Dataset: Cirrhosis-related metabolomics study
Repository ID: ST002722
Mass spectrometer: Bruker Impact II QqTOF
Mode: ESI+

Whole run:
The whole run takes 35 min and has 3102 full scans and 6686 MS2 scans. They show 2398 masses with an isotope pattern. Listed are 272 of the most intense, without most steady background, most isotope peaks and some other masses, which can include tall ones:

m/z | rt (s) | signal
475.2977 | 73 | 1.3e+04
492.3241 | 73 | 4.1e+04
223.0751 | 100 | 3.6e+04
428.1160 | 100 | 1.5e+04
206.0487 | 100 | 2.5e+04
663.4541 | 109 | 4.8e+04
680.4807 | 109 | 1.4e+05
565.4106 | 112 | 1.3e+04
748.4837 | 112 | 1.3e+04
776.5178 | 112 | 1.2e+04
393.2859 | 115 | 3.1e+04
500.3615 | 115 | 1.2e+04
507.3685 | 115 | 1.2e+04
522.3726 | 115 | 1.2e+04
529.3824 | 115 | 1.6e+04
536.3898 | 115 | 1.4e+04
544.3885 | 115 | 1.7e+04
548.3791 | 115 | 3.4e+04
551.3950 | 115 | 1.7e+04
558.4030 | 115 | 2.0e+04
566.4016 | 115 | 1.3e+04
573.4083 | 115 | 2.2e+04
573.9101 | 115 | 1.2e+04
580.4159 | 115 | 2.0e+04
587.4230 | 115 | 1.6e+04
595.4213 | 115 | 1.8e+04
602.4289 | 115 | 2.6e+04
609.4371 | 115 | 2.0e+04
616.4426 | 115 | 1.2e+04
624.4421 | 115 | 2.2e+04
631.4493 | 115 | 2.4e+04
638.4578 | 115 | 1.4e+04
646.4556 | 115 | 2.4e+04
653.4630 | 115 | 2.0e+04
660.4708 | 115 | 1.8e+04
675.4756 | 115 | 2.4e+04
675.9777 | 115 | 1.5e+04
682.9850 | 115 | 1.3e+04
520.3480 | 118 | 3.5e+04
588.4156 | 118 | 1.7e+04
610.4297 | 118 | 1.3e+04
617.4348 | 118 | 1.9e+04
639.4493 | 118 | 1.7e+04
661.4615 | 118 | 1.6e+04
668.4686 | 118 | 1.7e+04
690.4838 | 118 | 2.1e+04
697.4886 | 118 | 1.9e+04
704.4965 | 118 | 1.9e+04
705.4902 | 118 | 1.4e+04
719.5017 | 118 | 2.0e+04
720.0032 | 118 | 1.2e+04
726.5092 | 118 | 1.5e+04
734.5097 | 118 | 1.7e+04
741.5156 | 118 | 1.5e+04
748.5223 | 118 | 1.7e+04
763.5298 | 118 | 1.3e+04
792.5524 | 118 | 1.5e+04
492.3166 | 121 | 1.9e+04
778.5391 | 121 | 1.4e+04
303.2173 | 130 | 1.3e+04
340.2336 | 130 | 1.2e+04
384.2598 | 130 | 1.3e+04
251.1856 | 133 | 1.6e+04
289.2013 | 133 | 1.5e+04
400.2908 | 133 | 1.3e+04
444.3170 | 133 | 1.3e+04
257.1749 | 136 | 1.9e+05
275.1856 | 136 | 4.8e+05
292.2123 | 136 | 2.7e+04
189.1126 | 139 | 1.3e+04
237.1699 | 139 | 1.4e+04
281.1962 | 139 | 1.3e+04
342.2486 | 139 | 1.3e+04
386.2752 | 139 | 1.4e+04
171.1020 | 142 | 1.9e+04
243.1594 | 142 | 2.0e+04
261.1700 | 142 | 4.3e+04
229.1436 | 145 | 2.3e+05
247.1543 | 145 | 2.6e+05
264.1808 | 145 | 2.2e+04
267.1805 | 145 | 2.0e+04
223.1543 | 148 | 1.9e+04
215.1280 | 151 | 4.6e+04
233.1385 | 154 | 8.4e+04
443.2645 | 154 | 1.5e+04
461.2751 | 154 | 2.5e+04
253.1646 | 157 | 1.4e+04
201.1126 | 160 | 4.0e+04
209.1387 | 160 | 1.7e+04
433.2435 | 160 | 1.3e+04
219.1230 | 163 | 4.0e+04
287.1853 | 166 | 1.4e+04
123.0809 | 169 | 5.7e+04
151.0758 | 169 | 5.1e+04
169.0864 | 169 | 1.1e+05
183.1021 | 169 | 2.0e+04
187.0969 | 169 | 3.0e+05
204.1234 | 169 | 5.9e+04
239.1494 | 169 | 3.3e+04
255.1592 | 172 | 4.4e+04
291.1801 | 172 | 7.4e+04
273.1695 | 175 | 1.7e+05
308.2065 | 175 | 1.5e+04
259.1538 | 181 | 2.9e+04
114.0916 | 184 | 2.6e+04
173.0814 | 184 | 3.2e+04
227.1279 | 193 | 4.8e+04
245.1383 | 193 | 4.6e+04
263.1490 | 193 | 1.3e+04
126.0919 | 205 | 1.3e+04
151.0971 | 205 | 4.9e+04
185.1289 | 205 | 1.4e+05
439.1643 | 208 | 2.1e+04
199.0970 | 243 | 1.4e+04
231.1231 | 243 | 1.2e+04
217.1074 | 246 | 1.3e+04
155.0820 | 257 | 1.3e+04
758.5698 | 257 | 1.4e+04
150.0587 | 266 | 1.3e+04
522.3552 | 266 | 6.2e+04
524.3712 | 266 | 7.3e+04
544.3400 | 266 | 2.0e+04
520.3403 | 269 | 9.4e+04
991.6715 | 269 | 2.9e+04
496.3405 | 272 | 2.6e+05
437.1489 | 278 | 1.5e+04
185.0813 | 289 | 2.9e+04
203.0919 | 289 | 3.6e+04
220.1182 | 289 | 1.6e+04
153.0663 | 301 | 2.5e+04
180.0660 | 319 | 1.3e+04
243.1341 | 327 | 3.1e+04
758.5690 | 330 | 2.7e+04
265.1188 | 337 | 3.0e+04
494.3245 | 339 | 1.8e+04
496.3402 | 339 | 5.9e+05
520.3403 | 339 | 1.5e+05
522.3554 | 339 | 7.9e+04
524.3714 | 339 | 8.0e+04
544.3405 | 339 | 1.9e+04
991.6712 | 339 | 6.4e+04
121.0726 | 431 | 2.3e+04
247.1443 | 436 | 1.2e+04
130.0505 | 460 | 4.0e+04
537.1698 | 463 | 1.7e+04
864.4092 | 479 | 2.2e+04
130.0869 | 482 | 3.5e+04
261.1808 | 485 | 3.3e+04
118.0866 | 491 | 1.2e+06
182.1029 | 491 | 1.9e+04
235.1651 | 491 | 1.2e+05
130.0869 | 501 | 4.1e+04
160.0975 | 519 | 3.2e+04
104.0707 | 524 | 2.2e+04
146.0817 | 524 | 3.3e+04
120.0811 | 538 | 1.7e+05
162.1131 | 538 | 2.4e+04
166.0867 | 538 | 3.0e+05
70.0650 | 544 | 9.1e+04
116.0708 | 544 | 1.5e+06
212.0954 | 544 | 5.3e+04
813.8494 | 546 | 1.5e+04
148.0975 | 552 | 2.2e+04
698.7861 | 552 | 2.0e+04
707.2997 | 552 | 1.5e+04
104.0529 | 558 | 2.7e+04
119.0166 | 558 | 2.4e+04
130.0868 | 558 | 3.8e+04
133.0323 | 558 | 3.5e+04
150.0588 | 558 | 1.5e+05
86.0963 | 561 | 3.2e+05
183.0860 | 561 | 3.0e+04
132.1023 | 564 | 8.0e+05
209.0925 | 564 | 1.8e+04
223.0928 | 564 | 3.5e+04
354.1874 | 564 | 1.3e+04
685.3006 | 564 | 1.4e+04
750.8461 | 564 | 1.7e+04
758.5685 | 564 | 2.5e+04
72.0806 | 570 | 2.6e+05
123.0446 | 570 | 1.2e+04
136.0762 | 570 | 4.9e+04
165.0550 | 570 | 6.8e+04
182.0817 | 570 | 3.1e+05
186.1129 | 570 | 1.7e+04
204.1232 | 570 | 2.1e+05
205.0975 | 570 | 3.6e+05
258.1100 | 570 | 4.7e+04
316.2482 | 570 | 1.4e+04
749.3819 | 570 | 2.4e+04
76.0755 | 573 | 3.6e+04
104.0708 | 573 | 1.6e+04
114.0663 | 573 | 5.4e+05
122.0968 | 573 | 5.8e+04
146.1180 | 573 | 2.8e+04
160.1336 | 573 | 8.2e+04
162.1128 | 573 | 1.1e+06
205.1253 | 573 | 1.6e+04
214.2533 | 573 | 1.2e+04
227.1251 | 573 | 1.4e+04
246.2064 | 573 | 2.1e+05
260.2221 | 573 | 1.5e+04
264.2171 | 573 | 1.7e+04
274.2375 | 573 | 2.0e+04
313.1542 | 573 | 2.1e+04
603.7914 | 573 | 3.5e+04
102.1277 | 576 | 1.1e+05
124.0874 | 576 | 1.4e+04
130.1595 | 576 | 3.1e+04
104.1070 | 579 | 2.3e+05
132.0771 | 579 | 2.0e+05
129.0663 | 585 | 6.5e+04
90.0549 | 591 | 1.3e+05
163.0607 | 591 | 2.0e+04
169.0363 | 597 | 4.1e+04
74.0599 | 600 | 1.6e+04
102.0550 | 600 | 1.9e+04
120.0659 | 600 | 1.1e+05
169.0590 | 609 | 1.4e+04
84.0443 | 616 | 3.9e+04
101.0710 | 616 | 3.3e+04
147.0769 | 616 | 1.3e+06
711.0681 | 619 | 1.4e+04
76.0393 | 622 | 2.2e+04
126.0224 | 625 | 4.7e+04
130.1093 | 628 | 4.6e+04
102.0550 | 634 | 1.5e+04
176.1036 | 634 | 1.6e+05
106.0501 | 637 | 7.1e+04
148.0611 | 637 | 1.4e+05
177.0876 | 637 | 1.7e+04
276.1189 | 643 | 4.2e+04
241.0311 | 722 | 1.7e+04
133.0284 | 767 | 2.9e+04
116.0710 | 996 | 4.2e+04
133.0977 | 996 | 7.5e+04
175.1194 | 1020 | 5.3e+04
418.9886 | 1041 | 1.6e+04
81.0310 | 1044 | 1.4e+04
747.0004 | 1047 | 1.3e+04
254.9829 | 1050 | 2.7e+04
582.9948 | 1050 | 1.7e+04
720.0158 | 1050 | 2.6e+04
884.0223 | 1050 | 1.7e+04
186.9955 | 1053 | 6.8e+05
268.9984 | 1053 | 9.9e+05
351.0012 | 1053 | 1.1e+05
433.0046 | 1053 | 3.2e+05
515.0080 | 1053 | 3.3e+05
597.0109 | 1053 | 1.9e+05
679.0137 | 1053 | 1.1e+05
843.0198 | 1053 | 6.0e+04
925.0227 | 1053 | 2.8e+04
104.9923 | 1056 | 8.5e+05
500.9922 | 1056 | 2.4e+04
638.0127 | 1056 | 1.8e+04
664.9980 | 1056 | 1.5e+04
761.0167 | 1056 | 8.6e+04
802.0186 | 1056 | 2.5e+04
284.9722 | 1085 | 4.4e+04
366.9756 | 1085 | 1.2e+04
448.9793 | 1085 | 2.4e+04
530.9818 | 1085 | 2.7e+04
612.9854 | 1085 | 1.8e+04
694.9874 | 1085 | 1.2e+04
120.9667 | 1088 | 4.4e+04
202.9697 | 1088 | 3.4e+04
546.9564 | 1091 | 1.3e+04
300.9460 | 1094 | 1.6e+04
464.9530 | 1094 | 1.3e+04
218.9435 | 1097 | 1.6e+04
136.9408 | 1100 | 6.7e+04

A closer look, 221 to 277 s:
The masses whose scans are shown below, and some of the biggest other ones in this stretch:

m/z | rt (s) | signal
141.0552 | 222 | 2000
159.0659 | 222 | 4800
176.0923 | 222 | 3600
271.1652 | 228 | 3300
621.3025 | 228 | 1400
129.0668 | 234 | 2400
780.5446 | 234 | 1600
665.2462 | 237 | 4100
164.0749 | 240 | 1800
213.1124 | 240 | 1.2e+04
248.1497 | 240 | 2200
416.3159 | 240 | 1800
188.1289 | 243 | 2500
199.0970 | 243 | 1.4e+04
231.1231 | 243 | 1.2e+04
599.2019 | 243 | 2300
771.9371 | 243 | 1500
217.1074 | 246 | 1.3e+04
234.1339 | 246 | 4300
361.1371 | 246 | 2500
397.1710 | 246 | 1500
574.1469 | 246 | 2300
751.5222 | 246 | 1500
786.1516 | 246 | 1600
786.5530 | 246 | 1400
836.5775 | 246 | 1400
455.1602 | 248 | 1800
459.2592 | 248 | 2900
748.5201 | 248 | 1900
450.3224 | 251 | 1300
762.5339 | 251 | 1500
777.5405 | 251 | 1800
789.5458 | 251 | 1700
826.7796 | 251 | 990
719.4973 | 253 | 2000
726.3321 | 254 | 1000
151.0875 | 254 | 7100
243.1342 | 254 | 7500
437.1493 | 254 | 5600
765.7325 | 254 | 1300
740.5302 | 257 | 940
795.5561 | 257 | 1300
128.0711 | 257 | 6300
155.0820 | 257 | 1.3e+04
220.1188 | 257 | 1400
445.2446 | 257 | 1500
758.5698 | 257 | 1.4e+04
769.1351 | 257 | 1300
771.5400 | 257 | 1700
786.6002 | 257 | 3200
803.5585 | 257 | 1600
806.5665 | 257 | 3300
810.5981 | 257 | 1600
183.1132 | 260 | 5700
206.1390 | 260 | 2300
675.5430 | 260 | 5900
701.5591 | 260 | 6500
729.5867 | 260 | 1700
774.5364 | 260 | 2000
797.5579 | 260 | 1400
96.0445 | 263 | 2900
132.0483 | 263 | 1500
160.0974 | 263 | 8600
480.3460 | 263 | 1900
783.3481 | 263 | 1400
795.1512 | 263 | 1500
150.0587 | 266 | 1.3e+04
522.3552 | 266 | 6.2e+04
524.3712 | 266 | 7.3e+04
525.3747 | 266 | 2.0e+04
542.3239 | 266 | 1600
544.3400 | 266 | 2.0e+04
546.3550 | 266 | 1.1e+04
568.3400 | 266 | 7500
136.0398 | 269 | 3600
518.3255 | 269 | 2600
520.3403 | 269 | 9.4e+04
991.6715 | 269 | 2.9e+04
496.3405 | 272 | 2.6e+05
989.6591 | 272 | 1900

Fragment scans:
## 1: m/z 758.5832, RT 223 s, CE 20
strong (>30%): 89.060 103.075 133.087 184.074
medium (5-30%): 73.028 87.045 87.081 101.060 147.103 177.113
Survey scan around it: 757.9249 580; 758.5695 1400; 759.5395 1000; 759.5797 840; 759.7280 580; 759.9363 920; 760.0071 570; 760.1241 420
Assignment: Low-mass fragments fit 89.060 C4H9O2+, 87.045 C4H7O2+, 73.028 C3H5O2+. Commonly read as 89.060 (polyethylene glycol unit), though other structures fit. No confident formula. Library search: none.

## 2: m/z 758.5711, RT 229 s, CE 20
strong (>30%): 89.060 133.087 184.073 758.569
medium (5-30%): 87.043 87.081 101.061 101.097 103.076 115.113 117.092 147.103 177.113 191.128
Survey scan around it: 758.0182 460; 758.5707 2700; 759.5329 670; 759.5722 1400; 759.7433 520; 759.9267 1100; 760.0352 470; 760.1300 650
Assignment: Fragment formulas: 184.073 C5H15NO4P+, 147.103 C7H15O3+, 117.092 C6H13O2+, 103.076 C5H11O2+. Lipid: PC 34:2 (C42H80NO8P, [M+H]+).

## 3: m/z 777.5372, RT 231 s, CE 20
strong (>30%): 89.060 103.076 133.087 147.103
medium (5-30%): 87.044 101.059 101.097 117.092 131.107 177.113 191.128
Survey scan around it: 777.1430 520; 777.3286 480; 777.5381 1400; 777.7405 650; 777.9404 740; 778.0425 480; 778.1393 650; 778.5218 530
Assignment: Low-mass fragments fit 89.060 C4H9O2+, 87.044 C4H7O2+. Commonly read as 89.060 (polyethylene glycol unit), though other structures fit. No confident formula. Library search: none. The spectrum may be mixed.

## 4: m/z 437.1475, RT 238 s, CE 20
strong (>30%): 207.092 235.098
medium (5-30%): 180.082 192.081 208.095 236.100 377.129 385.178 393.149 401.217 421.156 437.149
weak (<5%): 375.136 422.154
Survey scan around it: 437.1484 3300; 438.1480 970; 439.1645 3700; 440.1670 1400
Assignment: Assigned ions: 385.178 C22H21N6O+, 192.081 C14H10N+, 180.082 C13H10N+. [M+H]+ of C22H21ClN6O2, probably Losartan carboxylic acid, CCCCc1nc(Cl)c(C(=O)O)n1Cc1ccc(-c2ccccc2-c2nn[nH]n2)cc1. Likely class: Benzene and substituted derivatives.
Structure candidates for C22H21ClN6O2 [M+H]+, most likely first:
- Losartan carboxylic acid, CCCCc1nc(Cl)c(C(=O)O)n1Cc1ccc(-c2ccccc2-c2nn[nH]n2)cc1 81%
- none of these 19%

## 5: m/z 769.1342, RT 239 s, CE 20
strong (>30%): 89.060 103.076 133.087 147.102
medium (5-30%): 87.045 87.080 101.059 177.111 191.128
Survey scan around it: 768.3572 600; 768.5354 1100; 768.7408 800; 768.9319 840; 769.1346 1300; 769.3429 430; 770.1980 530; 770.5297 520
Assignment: Low-mass fragments fit 89.060 C4H9O2+, 87.045 C4H7O2+. Commonly read as 89.060 (polyethylene glycol unit), though other structures fit. No confident formula. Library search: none. The spectrum may be mixed.

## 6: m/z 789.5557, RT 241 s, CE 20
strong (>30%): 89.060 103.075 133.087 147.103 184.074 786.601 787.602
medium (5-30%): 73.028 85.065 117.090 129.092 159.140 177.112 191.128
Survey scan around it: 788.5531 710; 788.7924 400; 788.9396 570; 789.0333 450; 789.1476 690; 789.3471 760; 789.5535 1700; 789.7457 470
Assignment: Low-mass fragments fit 89.060 C4H9O2+, 73.028 C3H5O2+. Commonly read as 89.060 (polyethylene glycol unit), though other structures fit. No confident formula. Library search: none. The spectrum may be mixed.

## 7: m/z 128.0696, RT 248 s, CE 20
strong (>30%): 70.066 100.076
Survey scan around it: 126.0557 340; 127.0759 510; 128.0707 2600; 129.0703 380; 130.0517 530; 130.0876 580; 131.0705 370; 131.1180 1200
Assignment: Peaks explained: 100.076 C5H10NO+, 70.066 C4H8N+. Ion formula C6H10NO2+; adduct and structure open. Possibly formed in the source.

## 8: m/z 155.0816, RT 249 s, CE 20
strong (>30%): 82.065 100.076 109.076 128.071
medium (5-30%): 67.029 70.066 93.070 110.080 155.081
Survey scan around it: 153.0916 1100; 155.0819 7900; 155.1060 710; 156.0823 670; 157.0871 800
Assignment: Neutral losses: HCN to 128.071, CH2O2 to 109.076. Peaks explained: 128.071 C6H10NO2+, 109.076 C6H9N2+, 100.076 C5H10NO+, 82.065 C5H8N+, 70.066 C4H8N+, 67.029 C3H3N2+. [M+H]+ of C7H10N2O2, probably 1-(cyanomethyl)pyrrolidine-2-carboxylic acid, N#CCN1CCCC1C(=O)O. Likely class: Carboxylic acids and derivatives.
Structure candidates for C7H10N2O2 [M+H]+, most likely first:
- 1-(cyanomethyl)pyrrolidine-2-carboxylic acid, N#CCN1CCCC1C(=O)O 72%
- none of these 28%

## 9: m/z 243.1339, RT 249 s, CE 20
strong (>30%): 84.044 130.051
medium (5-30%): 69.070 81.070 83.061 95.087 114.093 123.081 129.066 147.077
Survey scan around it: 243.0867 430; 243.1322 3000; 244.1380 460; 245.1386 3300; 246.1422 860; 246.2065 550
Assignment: Neutral losses: C5H7NO3 to 114.093. Assigned ions: 130.051 C5H8NO3+, 123.081 C8H11O+, 84.044 C4H6NO+, 69.070 C5H9+. Likely formula C11H18N2O4 ([M+H]+, ion C11H19N2O4+). Likely class: Carboxylic acids and derivatives.

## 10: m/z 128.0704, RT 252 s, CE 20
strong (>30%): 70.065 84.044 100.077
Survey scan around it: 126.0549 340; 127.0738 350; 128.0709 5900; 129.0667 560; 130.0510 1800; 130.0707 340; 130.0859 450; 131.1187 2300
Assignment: Comes out with scan 8, which has this ion among its fragments, so it may be a piece broken off in the ion source. Going by this scan only: Neutral losses: CO to 100.077. Peaks explained: 100.077 C5H10NO+, 84.044 C4H6NO+, 70.065 C4H8N+. Ion formula C6H10NO2+; adduct and structure open. Possibly formed in the source.

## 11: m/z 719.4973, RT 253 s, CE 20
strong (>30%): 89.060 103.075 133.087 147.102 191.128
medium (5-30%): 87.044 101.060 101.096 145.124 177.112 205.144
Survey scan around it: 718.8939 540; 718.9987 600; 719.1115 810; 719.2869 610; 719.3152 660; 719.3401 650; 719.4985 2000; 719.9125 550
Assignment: Low-mass fragments fit 89.060 C4H9O2+, 87.044 C4H7O2+. Commonly read as 89.060 (polyethylene glycol unit), though other structures fit. Ranked ion formulas (unconfirmed): C38H71O12+ 0.12. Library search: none. The spectrum may be mixed.

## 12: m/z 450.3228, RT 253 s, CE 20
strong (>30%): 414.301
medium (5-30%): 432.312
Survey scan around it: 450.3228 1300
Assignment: Neutral losses: H2O to 432.312, 2 H2O to 414.301. Fragments: 432.312 C26H42NO4+, 414.301 C26H40NO3+. Likely formula C26H43NO5 ([M+H]+, ion C26H44NO5+). Likely class: Steroids and steroid derivatives.
Structure candidates for C26H43NO5 [M+H]+, most likely first:
- glycodeoxycholic acid, CC(CCC(=O)NCC(=O)O)C1CCC2C3CCC4CC(O)CCC4(C)C3CC(O)C12C 16%
- Glycoursodeoxycholic acid, CC(CCC(=O)NCC(=O)O)C1CCC2C3C(O)CC4CC(O)CCC4(C)C3CCC12C 4%
- none of these 80%

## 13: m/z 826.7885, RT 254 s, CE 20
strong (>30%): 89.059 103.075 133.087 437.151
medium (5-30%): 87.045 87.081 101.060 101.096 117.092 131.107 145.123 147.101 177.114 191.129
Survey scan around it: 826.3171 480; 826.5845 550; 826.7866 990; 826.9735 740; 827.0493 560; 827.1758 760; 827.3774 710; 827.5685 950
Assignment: Low-mass fragments fit 89.059 C4H9O2+, 87.045 C4H7O2+. Commonly read as 89.059 (polyethylene glycol unit), though other structures fit. No confident formula. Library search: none. The spectrum may be mixed.

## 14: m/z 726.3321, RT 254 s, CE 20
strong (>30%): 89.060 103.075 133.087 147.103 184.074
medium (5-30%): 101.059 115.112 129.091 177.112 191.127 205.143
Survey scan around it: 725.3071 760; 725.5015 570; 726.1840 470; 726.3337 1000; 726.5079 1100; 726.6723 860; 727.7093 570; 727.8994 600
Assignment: Low-mass fragments fit 89.060 C4H9O2+. Commonly read as 89.060 (polyethylene glycol unit), though other structures fit. Ranked ion formulas (unconfirmed): C42H48NO10+ 0.13; C35H52NO15+ 0.13. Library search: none. The spectrum may be mixed.

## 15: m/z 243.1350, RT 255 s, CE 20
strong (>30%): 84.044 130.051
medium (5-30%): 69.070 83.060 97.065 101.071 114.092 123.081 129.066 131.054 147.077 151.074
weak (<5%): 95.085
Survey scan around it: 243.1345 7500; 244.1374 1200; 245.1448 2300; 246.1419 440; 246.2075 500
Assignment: Peaks explained: 130.051 C5H8NO3+, 84.044 C4H6NO+, 69.070 C5H9+. Likely formula C11H18N2O4 ([M+H]+, ion C11H19N2O4+).

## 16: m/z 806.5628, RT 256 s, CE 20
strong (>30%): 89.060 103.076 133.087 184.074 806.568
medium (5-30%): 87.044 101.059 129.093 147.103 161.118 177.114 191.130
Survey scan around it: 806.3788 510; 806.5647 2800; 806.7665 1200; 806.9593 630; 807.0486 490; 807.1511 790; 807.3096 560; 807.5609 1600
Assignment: Low-mass fragments fit 89.060 C4H9O2+, 87.044 C4H7O2+. Commonly read as 89.060 (polyethylene glycol unit), though other structures fit. No confident formula. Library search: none. The spectrum may be mixed.

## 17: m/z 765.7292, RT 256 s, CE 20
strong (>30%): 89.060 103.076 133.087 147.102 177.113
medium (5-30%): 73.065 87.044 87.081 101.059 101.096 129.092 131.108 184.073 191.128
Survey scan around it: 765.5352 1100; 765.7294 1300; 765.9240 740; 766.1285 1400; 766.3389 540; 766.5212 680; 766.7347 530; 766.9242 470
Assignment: Low-mass fragments fit 131.108 C7H15O2+, 89.060 C4H9O2+, 87.044 C4H7O2+. Commonly read as 89.060 (polyethylene glycol unit), though other structures fit. No confident formula. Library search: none. The spectrum may be mixed.

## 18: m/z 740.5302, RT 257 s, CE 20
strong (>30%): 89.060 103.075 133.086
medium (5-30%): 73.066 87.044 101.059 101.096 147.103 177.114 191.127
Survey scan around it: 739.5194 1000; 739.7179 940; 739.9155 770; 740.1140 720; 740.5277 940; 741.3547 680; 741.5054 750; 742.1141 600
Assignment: Low-mass fragments fit 89.060 C4H9O2+, 87.044 C4H7O2+. Commonly read as 89.060 (polyethylene glycol unit), though other structures fit. Ranked ion formulas (unconfirmed): C41H74NO10+ 0.22. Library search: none. The spectrum may be mixed.

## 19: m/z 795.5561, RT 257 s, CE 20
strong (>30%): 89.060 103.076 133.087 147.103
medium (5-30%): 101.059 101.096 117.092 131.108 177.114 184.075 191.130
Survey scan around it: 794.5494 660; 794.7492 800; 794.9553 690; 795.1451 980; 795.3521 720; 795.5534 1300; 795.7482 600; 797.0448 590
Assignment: Low-mass fragments fit 131.108 C7H15O2+, 89.060 C4H9O2+. Commonly read as 89.060 (polyethylene glycol unit), though other structures fit. No confident formula. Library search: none. The spectrum may be mixed.

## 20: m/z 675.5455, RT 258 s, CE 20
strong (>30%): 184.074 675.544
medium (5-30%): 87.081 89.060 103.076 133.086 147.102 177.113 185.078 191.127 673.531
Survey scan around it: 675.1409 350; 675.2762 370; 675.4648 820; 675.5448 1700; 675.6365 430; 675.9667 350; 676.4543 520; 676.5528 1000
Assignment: Fragment formulas: 184.074 C5H15NO4P+, 147.102 C7H15O3+, 103.076 C5H11O2+, 87.081 C5H11O+. Likely the lipid SM 32:1;O2 (C37H75N2O6P, [M+H]+). The spectrum may be mixed.

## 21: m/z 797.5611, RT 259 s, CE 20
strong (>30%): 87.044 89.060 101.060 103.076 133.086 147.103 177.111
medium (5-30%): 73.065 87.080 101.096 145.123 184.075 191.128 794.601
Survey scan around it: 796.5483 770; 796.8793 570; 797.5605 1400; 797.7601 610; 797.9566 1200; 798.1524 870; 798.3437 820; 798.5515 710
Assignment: Low-mass fragments fit 89.060 C4H9O2+, 87.044 C4H7O2+. Commonly read as 89.060 (polyethylene glycol unit), though other structures fit. No confident formula. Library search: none. The spectrum may be mixed.

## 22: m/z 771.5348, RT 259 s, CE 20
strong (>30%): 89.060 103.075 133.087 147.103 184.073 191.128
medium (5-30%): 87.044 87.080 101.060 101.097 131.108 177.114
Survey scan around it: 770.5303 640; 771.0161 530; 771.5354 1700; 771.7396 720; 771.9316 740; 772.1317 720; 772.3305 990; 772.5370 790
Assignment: Low-mass fragments fit 89.060 C4H9O2+, 87.044 C4H7O2+. Commonly read as 89.060 (polyethylene glycol unit), though other structures fit. No confident formula. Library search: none. The spectrum may be mixed.

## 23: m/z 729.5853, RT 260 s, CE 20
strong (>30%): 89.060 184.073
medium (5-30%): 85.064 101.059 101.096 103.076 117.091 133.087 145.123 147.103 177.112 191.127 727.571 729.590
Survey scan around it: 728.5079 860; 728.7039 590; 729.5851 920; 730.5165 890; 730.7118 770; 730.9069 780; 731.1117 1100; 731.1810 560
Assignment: Low-mass fragments fit 89.060 C4H9O2+. Commonly read as 89.060 (polyethylene glycol unit), though other structures fit. Ranked ion formulas (unconfirmed): C40H82NaO9+ 0.11. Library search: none. The spectrum may be mixed.

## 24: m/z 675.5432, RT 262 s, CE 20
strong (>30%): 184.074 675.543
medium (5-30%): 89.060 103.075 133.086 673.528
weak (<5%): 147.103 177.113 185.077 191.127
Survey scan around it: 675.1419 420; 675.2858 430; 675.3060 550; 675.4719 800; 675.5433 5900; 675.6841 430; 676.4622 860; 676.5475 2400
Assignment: Level 3: SM 32:1;O2 | C37H75N2O6P | [M+H]+.

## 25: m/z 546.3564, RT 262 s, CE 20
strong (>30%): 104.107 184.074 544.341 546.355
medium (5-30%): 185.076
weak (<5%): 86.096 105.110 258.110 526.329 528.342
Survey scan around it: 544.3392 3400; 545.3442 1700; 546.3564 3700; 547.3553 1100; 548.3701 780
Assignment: Ion formula C26H54NNaO7P+; adduct and structure open. Likely class: Glycerophospholipids. This ion alone may not settle the call.

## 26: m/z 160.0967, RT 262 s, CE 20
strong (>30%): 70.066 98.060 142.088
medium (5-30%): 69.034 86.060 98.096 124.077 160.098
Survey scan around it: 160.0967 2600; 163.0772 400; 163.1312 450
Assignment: Fragment formulas: 142.088 C7H12NO2+, 98.060 C5H8NO+, 70.066 C4H8N+. Likely formula C7H13NO3 ([M+H]+, ion C7H14NO3+).
Structure candidates for C7H13NO3 [M+H]+, most likely first:
- 1-(2,3-dihydroxypropyl)pyrrolidin-2-one, O=C1CCCN1CC(O)CO (in silico) 11%
- O=C(O)CC(O)C1CCCN1 (in silico) 5%
- C2:0 N-Acyl 5-aminovaleric acid, CC(=O)NCCCCC(=O)O 3%
- none of these 81%

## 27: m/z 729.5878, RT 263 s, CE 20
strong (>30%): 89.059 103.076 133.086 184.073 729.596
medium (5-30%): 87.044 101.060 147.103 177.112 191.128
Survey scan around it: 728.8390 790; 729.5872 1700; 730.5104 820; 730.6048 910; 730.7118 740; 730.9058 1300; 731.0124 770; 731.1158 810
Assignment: Low-mass fragments fit 89.059 C4H9O2+, 87.044 C4H7O2+. Commonly read as 89.059 (polyethylene glycol unit), though other structures fit. No confident formula. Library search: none. The spectrum may be mixed.

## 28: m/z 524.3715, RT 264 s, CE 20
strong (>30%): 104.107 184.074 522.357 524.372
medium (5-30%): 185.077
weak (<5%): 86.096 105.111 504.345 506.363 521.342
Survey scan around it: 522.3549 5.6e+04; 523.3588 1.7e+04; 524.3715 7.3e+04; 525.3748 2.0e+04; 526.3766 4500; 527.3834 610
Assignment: Comes out with scan 25, and together they fit one molecule, C26H54NO7P, as [M+Na]+ there and [M+H]+ here. Peaks explained: 184.074 C5H15NO4P+, 104.107 C5H14NO+. lysophosphatidylcholine; LPC 18:0; C26H54NO7P; [M+H]+. The spectrum gives chain length, not branching or attachment site.

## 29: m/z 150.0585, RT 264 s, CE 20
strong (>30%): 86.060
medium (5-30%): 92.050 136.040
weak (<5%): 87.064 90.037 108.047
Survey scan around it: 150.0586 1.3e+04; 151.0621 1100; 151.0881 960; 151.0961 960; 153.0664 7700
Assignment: Likely formula C5H11NO2S ([M+H]+, ion C5H12NO2S+).

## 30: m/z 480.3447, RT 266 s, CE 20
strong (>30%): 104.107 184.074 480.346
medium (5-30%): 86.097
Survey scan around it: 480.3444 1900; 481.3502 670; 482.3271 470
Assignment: Ion formula C24H51NO6P+; adduct and structure open. Likely class: Glycerophospholipids. This scan alone may not settle the call.

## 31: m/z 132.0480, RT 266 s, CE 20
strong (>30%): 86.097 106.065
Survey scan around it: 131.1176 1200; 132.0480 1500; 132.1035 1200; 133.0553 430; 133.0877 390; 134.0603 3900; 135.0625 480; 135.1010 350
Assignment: Ion formula C5H10NOS+; adduct and structure open. This ion alone may not settle the call. Much of the strong signal is not assigned to this ion.

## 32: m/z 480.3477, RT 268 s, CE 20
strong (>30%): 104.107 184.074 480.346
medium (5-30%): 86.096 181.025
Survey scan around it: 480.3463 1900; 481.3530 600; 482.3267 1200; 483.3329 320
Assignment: Peaks explained: 184.074 C5H15NO4P+, 104.107 C5H14NO+. Ion formula C24H51NO6P+; adduct and structure open. Likely class: Glycerophospholipids.

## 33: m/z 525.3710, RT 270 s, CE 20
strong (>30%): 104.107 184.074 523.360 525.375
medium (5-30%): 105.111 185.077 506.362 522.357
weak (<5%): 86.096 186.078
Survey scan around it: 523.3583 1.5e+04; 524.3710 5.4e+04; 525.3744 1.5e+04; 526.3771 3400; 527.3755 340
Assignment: Ion formula C26H55NO7P+; adduct and structure open. What was isolated is the M+1 isotope of that ion.

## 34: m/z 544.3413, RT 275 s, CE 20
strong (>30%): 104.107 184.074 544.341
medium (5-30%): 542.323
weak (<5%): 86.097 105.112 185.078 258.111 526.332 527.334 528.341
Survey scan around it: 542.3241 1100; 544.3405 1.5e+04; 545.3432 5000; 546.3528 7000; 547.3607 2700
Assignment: Assigned ions: 184.074 C5H15NO4P+, 104.107 C5H14NO+. Likely the lipid LPC 20:4 (C28H50NO7P, [M+H]+).

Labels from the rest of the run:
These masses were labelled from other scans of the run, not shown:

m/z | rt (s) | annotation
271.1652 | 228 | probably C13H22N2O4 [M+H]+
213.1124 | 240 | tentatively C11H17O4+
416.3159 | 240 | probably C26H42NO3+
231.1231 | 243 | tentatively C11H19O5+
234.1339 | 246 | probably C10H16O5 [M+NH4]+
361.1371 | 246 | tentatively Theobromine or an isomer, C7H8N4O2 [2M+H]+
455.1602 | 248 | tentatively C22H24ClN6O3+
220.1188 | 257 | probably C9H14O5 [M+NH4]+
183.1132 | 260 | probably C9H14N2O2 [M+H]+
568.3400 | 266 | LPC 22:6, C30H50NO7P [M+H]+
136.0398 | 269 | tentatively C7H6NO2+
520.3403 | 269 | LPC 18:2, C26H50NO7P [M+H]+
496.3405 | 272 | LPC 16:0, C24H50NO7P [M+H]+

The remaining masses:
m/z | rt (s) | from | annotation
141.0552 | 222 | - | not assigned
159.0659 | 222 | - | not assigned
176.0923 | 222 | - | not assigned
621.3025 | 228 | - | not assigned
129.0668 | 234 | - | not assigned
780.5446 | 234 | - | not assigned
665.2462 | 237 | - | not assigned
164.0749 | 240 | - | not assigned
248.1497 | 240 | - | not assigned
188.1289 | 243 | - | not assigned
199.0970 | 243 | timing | probably [M+H-H2O]+ of the molecule that gives 234.1339 (C10H16O5)
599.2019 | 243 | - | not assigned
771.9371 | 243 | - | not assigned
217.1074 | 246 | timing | probably [M+H]+ of the molecule that gives 234.1339 (C10H16O5)
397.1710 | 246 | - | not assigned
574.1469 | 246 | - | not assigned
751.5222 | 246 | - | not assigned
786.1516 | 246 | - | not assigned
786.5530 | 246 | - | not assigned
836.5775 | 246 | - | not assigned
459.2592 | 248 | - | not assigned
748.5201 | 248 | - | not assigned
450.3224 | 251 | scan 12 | probably C26H43NO5 [M+H]+
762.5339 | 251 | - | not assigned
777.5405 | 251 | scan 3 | not assigned
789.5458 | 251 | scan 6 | not assigned
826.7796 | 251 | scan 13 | not assigned
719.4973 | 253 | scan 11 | not assigned
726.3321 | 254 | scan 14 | not assigned
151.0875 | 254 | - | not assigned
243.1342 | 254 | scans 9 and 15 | probably C11H18N2O4 [M+H]+
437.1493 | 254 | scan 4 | likely Losartan carboxylic acid, C22H21ClN6O2 [M+H]+
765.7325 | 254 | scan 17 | not assigned
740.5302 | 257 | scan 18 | not assigned
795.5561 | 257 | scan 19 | not assigned
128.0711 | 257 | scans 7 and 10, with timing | C6H10NO2+, probably an in-source fragment of the molecule that gives 155.0820 (likely 1-(cyanomethyl)pyrrolidine-2-carboxylic acid)
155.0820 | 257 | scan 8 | likely 1-(cyanomethyl)pyrrolidine-2-carboxylic acid, C7H10N2O2 [M+H]+
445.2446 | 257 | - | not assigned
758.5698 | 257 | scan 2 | PC 34:2, C42H80NO8P [M+H]+
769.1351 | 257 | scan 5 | not assigned
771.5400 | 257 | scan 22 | not assigned
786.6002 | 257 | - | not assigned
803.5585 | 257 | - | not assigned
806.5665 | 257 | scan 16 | not assigned
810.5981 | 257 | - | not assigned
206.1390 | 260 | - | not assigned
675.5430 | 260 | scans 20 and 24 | likely SM 32:1;O2, C37H75N2O6P [M+H]+ (the spectrum may be mixed)
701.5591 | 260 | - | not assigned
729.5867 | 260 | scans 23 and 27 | not assigned
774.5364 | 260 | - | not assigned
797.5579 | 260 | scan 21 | not assigned
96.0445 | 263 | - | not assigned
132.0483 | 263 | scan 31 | probably C5H10NOS+ (the spectrum may be mixed)
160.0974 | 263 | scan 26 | probably C7H13NO3 [M+H]+
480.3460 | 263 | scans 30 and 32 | probably C24H51NO6P+
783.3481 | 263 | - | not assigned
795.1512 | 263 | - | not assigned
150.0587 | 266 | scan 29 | probably C5H11NO2S [M+H]+
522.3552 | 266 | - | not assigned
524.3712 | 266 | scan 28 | LPC 18:0, C26H54NO7P [M+H]+
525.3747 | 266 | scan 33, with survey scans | probably an isotope peak of 524.3712
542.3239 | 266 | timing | probably [M+Na]+ of the molecule that gives 520.3403 (LPC 18:2)
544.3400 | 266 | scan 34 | likely LPC 20:4, C28H50NO7P [M+H]+
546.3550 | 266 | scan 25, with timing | probably [M+Na]+ of the molecule that gives 524.3712 (LPC 18:0)
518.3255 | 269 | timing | probably [M+Na]+ of the molecule that gives 496.3405 (LPC 16:0)
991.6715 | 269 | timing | probably [2M+H]+ of the molecule that gives 496.3405 (LPC 16:0)
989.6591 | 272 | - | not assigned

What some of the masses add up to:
- At 246 s, 3 masses probably come from one molecule, C10H16O5: 234.1339 [M+NH4]+, 217.1074 [M+H]+ and 199.0970 [M+H-H2O]+.
- At 257 s, 2 masses probably come from one molecule, likely 1-(cyanomethyl)pyrrolidine-2-carboxylic acid (C7H10N2O2): 155.0820 [M+H]+ and 128.0711 fragment.
- At 266 s, 2 masses probably come from one molecule, LPC 18:0 (C26H54NO7P): 524.3712 [M+H]+ and 546.3550 [M+Na]+.
- At 269 s, 2 masses probably come from one molecule, LPC 18:2 (C26H50NO7P): 520.3403 [M+H]+ and 542.3239 [M+Na]+.
- At 272 s, 3 masses probably come from one molecule, LPC 16:0 (C24H50NO7P): 496.3405 [M+H]+, 518.3255 [M+Na]+ and 991.6715 [2M+H]+.